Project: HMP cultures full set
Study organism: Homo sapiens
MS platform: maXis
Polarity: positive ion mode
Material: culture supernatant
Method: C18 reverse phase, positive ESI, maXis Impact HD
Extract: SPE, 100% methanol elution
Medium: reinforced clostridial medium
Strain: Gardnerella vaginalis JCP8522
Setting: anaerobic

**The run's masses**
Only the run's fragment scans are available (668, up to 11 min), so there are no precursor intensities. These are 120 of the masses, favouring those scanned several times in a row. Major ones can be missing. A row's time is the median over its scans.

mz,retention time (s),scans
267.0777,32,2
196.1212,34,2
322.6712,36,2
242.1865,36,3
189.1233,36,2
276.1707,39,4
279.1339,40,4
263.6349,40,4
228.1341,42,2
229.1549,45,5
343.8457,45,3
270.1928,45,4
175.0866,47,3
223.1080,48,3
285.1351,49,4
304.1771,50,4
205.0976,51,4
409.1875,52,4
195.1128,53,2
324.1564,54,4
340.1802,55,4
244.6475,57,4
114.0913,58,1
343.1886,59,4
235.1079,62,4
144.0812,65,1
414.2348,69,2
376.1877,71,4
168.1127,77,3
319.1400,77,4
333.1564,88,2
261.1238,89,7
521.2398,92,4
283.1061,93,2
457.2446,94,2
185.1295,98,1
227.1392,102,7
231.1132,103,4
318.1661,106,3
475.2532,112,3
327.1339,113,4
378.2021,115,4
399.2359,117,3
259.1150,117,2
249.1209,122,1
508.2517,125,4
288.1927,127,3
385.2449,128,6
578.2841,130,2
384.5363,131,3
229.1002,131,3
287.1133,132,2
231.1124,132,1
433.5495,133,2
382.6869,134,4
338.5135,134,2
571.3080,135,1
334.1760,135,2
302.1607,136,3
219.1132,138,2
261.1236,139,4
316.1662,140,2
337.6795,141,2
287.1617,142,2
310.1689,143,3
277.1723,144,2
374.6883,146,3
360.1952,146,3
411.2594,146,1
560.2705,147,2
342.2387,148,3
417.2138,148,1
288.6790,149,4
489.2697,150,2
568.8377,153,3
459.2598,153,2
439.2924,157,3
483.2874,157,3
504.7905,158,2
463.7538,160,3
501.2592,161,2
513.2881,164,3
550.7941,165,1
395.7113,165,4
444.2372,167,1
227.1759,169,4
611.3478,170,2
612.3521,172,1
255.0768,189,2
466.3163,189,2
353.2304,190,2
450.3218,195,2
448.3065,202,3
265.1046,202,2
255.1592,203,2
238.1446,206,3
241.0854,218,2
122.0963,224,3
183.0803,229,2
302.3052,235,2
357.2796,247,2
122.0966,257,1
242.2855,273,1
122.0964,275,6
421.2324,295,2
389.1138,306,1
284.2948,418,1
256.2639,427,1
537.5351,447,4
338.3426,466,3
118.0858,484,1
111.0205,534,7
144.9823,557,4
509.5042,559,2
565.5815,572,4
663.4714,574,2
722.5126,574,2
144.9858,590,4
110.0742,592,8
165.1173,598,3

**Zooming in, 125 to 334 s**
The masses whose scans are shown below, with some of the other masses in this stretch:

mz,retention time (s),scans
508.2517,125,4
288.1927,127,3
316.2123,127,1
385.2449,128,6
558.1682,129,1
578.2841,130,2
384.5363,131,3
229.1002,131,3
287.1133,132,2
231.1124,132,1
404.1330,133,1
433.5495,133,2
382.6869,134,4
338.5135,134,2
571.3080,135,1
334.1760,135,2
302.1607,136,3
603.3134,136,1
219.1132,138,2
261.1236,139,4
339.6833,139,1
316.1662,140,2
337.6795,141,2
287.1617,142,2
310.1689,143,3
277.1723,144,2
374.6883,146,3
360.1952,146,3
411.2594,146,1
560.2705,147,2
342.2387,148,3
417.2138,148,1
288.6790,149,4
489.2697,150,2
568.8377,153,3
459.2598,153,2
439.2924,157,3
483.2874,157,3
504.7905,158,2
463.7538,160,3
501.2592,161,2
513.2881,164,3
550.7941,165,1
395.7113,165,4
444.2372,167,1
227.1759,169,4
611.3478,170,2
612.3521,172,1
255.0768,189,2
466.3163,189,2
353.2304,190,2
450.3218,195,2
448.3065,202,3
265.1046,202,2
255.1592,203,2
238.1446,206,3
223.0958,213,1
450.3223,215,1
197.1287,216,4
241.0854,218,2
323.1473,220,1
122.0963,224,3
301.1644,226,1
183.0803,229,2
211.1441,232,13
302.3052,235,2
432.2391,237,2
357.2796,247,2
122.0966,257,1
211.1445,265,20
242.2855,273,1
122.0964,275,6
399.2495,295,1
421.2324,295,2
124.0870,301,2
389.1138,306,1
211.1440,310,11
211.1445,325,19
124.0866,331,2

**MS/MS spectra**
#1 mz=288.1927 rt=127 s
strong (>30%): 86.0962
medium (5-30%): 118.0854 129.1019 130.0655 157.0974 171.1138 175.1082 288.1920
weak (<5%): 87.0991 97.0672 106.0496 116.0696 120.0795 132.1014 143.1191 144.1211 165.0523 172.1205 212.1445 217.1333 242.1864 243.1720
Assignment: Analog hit: Leucylvaline | CC(C)CC(N)C(=O)NC(C(=O)O)C(C)C | [M+H]+ | delta +57.0215 | +C2H3NO. Formula C13H25N3O4, [M+H]+. Treat the relationship as a lead only.
Peak formulas, by exact mass: m/z 288.1920 precursor | m/z 242.1864 C12H24N3O2+ loss of CH2O2 | m/z 175.1082 C7H15N2O3+ | m/z 132.1014 C6H14NO2+ | m/z 129.1019 C6H13N2O+ | m/z 118.0854 C5H12NO2+ | m/z 116.0696 C5H10NO2+ | m/z 86.0962 C5H12N+

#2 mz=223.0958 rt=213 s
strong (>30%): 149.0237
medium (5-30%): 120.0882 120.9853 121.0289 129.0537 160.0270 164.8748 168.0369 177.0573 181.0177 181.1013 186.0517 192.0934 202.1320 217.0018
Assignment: Ion C12H15O4+, likely [M+H]+ of C12H14O4; structure open. Estimated probability 0.88.
Candidates for C12H14O4 [M+H]+, with the chance of each: Diethyl phthalate, CCOC(=O)c1ccccc1C(=O)OCC 0.34 | Monobutyl phthalate, CCCCOC(=O)c1ccccc1C(=O)O 0.04 | other 0.62
Peak formulas, by exact mass: m/z 149.0237 C8H5O3+ loss of C4H10O | m/z 129.0537 C6H9O3+ loss of C6H6O | m/z 121.0289 C7H5O2+

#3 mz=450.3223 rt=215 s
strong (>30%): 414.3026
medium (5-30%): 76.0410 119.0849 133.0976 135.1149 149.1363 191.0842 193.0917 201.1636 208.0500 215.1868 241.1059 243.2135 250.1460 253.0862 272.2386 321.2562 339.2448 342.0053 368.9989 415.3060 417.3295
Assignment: Likely glycodeoxycholic acid, CC(CCC(=O)NCC(=O)O)C1CCC2C3CCC4CC(O)CCC4(C)C3CC(O)C12C or a close isomer (C26H43NO5, [M+H]+). Estimated probability 0.71. Class: Steroids and steroid derivatives.
Candidates for C26H43NO5 [M+H]+, with the chance of each: glycodeoxycholic acid, CC(CCC(=O)NCC(=O)O)C1CCC2C3CCC4CC(O)CCC4(C)C3CC(O)C12C 0.34 | Glycohyodeoxycholic acid, CC(CCC(=O)NCC(=O)O)C1CCC2C3CC(O)C4CC(O)CCC4(C)C3CCC12C 0.04 | other 0.62
Peak formulas, by exact mass: m/z 414.3026 C26H40NO3+ loss of 2 H2O | m/z 321.2562 C24H33+ | m/z 272.2386 C19H30N+ | m/z 241.1059 C12H17O5+ | m/z 201.1636 C15H21+ | m/z 191.0842 C15H11+ | m/z 119.0849 C9H11+

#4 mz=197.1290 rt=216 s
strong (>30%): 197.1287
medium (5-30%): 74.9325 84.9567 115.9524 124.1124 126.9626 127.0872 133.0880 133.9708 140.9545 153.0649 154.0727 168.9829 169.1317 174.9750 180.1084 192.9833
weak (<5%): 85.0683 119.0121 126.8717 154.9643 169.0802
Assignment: Tentative composition C10H17N2O2+. This scan alone may not settle the call.

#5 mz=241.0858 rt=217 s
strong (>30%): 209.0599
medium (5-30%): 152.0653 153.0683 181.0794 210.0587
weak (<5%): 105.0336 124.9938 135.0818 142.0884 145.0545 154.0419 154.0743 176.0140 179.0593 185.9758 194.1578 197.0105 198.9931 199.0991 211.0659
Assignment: The ion is C15H13O3+. This scan alone may not settle the call. Estimated probability 0.96.
Peak formulas, by exact mass: m/z 209.0599 C14H9O2+ loss of CH4O | m/z 105.0336 C7H5O+

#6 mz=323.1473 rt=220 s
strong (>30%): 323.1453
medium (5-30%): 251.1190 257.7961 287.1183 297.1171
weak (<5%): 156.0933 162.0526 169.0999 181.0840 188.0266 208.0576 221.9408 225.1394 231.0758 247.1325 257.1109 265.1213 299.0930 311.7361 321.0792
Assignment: Tentative composition C15H24NaO6+. Another ion of the same compound would help confirm this.

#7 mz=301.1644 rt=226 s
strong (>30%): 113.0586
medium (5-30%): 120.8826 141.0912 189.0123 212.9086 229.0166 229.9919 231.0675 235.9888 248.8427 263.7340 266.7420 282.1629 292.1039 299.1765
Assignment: Tentative composition C15H25O6+. Another ion of the same compound would help confirm this. Estimated probability 0.69.
Peak formulas, by exact mass: m/z 141.0912 C8H13O2+ | m/z 113.0586 C6H9O2+

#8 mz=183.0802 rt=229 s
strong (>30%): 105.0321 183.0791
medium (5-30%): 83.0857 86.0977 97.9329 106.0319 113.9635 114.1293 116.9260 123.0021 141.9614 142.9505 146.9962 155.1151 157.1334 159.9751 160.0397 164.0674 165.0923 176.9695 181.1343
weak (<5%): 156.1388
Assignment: Tentatively Benzophenone, O=C(c1ccccc1)c1ccccc1 or a related isomer (C13H10O, [M+H]+).

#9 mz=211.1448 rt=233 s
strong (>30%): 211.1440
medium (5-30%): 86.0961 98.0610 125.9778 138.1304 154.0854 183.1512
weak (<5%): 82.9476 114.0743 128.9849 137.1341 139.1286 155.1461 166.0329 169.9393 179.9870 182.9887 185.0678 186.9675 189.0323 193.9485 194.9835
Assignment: Ion C11H19N2O2+, likely [M+H]+ of C11H18N2O2; structure open.

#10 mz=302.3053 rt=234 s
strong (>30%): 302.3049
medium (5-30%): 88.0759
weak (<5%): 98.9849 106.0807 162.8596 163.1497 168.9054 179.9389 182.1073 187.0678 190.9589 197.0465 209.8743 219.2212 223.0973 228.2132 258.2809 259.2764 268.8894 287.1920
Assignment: The ion is C18H40NO2+.

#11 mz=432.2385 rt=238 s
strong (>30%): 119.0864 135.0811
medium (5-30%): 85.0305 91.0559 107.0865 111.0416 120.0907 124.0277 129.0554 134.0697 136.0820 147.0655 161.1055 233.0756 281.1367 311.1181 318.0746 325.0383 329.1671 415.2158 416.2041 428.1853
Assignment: Tentative composition C24H34NO6+. Estimated probability 0.60.
Peak formulas, by exact mass: m/z 416.2041 C23H30NO6+ loss of CH4 | m/z 281.1367 C15H21O5+ | m/z 147.0655 C6H11O4+ | m/z 135.0811 C9H11O+ | m/z 129.0554 C6H9O3+ | m/z 119.0864 C9H11+ | m/z 107.0865 C8H11+

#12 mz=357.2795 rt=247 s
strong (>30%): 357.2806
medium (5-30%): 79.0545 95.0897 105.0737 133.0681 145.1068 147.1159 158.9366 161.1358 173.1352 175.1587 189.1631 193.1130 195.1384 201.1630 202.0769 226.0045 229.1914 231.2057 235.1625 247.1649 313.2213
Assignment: Tentative composition C24H37O2+.

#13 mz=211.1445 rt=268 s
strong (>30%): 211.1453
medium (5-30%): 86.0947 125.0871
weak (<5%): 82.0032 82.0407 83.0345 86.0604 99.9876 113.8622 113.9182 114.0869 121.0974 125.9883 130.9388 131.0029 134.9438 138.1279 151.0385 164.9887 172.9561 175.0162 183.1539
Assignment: Ion C11H19N2O2+, likely [M+H]+ of C11H18N2O2; structure open.

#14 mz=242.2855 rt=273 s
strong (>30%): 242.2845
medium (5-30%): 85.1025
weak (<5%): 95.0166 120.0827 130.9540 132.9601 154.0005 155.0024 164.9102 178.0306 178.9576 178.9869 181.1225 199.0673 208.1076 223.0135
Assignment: The ion is C16H36N+. This scan alone may not settle the call.

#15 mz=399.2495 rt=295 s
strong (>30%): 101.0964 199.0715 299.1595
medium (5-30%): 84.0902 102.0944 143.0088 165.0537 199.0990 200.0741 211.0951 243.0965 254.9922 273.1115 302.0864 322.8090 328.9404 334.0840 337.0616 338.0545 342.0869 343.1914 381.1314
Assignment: Tentatively Tri(butoxyethyl)phosphate, CCCCOCCOP(=O)(OCCOCCCC)OCCOCCCC (C18H39O7P, [M+H]+). Estimated probability 0.57. Class: Organic phosphoric acids and derivatives.
Candidates for C18H39O7P [M+H]+, with the chance of each: Tri(butoxyethyl)phosphate, CCCCOCCOP(=O)(OCCOCCCC)OCCOCCCC 0.76 | tris[1-(2-methylpropoxy)ethyl] phosphate, CC(C)COC(C)OP(=O)(OC(C)OCC(C)C)OC(C)OCC(C)C 0.05 | other 0.19
Peak formulas, by exact mass: m/z 299.1595 C12H28O6P+ | m/z 211.0951 C11H15O4+ | m/z 199.0715 C6H16O5P+ | m/z 165.0537 C9H9O3+ | m/z 101.0964 C6H13O+

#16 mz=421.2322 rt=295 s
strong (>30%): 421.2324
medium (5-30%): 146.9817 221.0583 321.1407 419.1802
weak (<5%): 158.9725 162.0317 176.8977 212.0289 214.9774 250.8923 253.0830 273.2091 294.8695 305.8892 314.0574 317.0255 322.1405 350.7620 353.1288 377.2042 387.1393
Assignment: Appears at about the same time as scan 15, and the two masses fit one molecule, C18H39O7P, as [M+H]+ there and [M+Na]+ here. That would make the ion C18H39NaO7P+.

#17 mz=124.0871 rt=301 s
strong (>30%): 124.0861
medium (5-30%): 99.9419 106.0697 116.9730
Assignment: Tentative composition C6H10N3+.

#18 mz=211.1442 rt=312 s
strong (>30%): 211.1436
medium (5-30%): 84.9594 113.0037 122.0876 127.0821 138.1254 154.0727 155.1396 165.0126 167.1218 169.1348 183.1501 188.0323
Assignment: Ion C11H19N2O2+, likely [M+H]+ of C11H18N2O2; structure open.

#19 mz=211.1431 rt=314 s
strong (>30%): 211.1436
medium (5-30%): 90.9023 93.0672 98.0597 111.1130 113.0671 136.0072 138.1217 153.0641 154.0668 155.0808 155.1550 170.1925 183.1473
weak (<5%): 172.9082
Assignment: The ion is C11H19N2O2+. This scan alone may not settle the call.

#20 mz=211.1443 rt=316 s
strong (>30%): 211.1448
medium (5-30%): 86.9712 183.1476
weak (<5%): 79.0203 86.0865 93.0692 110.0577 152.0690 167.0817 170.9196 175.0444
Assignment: Ion C11H19N2O2+, likely [M+H]+ of C11H18N2O2; structure open.

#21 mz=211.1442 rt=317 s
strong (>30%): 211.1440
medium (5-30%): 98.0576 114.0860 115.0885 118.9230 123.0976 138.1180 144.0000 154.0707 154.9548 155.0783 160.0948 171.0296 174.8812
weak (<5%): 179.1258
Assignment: Tentative composition C11H19N2O2+.

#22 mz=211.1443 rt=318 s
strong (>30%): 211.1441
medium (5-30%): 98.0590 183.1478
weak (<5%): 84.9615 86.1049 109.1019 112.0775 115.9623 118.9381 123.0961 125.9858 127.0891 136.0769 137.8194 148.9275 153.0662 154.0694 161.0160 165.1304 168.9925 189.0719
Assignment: Ion C11H19N2O2+, likely [M+H]+ of C11H18N2O2; structure open.

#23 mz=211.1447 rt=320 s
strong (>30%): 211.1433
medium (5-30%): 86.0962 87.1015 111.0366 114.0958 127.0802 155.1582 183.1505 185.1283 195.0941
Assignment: Ion C11H19N2O2+, likely [M+H]+ of C11H18N2O2; structure open.

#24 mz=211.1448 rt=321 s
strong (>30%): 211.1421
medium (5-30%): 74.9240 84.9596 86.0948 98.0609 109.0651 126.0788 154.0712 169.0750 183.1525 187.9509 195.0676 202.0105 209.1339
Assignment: Ion C11H19N2O2+, likely [M+H]+ of C11H18N2O2; structure open.

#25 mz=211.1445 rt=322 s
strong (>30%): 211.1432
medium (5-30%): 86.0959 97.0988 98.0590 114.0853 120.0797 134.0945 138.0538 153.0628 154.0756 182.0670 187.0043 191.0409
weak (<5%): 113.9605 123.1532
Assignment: Tentative composition C11H19N2O2+.

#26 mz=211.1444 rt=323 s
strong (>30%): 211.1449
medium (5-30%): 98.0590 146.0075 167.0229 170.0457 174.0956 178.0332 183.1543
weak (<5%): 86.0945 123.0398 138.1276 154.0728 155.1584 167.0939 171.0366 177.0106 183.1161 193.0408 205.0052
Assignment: Tentative composition C11H19N2O2+.

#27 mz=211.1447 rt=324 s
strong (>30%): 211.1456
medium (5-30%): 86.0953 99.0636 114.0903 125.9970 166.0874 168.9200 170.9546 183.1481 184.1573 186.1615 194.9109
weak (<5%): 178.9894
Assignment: Ion C11H19N2O2+, likely [M+H]+ of C11H18N2O2; structure open.

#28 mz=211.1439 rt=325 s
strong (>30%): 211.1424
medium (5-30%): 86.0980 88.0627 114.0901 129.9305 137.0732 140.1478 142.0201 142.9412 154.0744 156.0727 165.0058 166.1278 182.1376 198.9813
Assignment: Ion C11H19N2O2+, likely [M+H]+ of C11H18N2O2; structure open. Much of the strong signal is not assigned to this ion.

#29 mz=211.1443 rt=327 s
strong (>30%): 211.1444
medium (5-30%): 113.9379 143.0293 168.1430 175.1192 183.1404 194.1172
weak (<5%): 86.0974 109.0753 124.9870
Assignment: Ion C11H19N2O2+, likely [M+H]+ of C11H18N2O2; structure open.

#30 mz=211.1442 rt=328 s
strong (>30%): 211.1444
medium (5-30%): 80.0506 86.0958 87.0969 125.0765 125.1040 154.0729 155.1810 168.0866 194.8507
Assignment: Ion C11H19N2O2+, likely [M+H]+ of C11H18N2O2; structure open.

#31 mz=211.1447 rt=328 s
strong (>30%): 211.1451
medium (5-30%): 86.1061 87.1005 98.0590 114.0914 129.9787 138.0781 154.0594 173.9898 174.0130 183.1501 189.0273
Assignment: The ion is C11H19N2O2+. This scan alone may not settle the call.

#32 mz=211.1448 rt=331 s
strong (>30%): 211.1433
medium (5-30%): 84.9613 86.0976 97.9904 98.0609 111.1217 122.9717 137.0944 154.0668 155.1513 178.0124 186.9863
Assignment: Tentative composition C11H19N2O2+.

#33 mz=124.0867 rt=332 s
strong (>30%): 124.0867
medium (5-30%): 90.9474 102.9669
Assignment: Tentative composition C6H10N3+. This scan alone may not settle the call.

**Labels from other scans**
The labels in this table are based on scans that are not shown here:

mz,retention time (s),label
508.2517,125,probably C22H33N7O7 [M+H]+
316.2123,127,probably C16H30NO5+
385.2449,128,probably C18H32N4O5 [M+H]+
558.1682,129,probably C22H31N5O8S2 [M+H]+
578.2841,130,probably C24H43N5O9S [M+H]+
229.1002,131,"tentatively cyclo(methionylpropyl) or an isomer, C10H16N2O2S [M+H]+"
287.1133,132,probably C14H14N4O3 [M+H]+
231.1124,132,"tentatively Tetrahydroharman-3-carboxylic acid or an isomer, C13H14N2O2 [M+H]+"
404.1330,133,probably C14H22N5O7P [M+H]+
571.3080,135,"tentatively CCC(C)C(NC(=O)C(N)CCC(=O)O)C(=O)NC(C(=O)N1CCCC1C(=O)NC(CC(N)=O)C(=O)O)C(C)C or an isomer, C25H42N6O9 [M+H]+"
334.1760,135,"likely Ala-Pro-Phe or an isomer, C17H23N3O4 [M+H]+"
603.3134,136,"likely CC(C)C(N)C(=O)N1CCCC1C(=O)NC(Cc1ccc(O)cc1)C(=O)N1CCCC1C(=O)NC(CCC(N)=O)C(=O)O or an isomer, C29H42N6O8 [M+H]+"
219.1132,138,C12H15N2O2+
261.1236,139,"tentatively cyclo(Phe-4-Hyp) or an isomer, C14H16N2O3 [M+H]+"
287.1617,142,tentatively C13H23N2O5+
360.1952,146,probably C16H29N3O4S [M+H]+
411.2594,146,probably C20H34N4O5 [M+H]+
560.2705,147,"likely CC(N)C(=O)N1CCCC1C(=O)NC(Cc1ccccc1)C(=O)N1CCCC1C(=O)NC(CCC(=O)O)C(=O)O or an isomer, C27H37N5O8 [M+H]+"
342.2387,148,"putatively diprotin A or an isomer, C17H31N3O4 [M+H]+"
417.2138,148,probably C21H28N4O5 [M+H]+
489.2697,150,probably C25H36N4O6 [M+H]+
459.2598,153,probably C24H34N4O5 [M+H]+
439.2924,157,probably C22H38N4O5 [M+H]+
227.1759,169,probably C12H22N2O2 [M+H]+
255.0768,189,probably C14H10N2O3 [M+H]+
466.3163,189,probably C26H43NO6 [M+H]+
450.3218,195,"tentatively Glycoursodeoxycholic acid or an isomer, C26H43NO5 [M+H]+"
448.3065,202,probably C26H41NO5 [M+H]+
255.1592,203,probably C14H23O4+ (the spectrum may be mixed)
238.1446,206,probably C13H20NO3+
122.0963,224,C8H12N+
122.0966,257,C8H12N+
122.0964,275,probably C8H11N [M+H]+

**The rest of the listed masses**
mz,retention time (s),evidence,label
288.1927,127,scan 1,probably C13H25N3O4 [M+H]+
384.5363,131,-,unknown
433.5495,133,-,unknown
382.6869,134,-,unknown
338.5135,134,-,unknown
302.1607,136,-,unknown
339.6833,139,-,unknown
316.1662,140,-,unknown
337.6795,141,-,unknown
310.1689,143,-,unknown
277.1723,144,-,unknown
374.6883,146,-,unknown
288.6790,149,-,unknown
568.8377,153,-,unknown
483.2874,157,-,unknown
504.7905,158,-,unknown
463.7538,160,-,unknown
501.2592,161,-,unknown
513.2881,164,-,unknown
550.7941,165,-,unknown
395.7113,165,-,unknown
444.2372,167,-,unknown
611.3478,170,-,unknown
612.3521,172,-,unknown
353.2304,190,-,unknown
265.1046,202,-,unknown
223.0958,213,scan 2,probably C12H14O4 [M+H]+
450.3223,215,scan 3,"likely glycodeoxycholic acid or an isomer, C26H43NO5 [M+H]+"
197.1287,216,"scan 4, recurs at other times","tentatively C10H17N2O2+ (perhaps background, or a peak's tail)"
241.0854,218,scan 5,probably C15H13O3+
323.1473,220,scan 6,tentatively C15H24NaO6+
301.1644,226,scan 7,tentatively C15H25O6+
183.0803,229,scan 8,"tentatively Benzophenone or an isomer, C13H10O [M+H]+, usually a lab contaminant"
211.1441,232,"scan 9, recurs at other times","probably C11H18N2O2 [M+H]+ (perhaps background, or a peak's tail)"
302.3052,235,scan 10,probably C18H40NO2+
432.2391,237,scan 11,tentatively C24H34NO6+
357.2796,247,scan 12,tentatively C24H37O2+
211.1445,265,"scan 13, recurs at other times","probably C11H18N2O2 [M+H]+ (perhaps background, or a peak's tail)"
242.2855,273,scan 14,probably C16H36N+
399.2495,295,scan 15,"tentatively Tri(butoxyethyl)phosphate, C18H39O7P [M+H]+, usually a lab contaminant"
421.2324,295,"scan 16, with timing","probably [M+Na]+ of the molecule that gives 399.2495 (tentatively Tri(butoxyethyl)phosphate), usually a lab contaminant"
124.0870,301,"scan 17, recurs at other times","tentatively C6H10N3+ (perhaps background, or a peak's tail)"
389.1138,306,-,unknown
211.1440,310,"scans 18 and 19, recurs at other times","probably C11H18N2O2 [M+H]+ (perhaps background, or a peak's tail)"
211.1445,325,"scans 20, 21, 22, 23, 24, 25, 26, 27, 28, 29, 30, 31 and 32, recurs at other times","probably C11H18N2O2 [M+H]+ (perhaps background, or a peak's tail)"
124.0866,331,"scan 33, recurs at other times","tentatively C6H10N3+ (perhaps background, or a peak's tail)"

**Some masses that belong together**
- At 295 s, 2 masses probably come from one molecule, tentatively Tri(butoxyethyl)phosphate (C18H39O7P), usually a lab contaminant: 399.2495 [M+H]+ and 421.2324 [M+Na]+.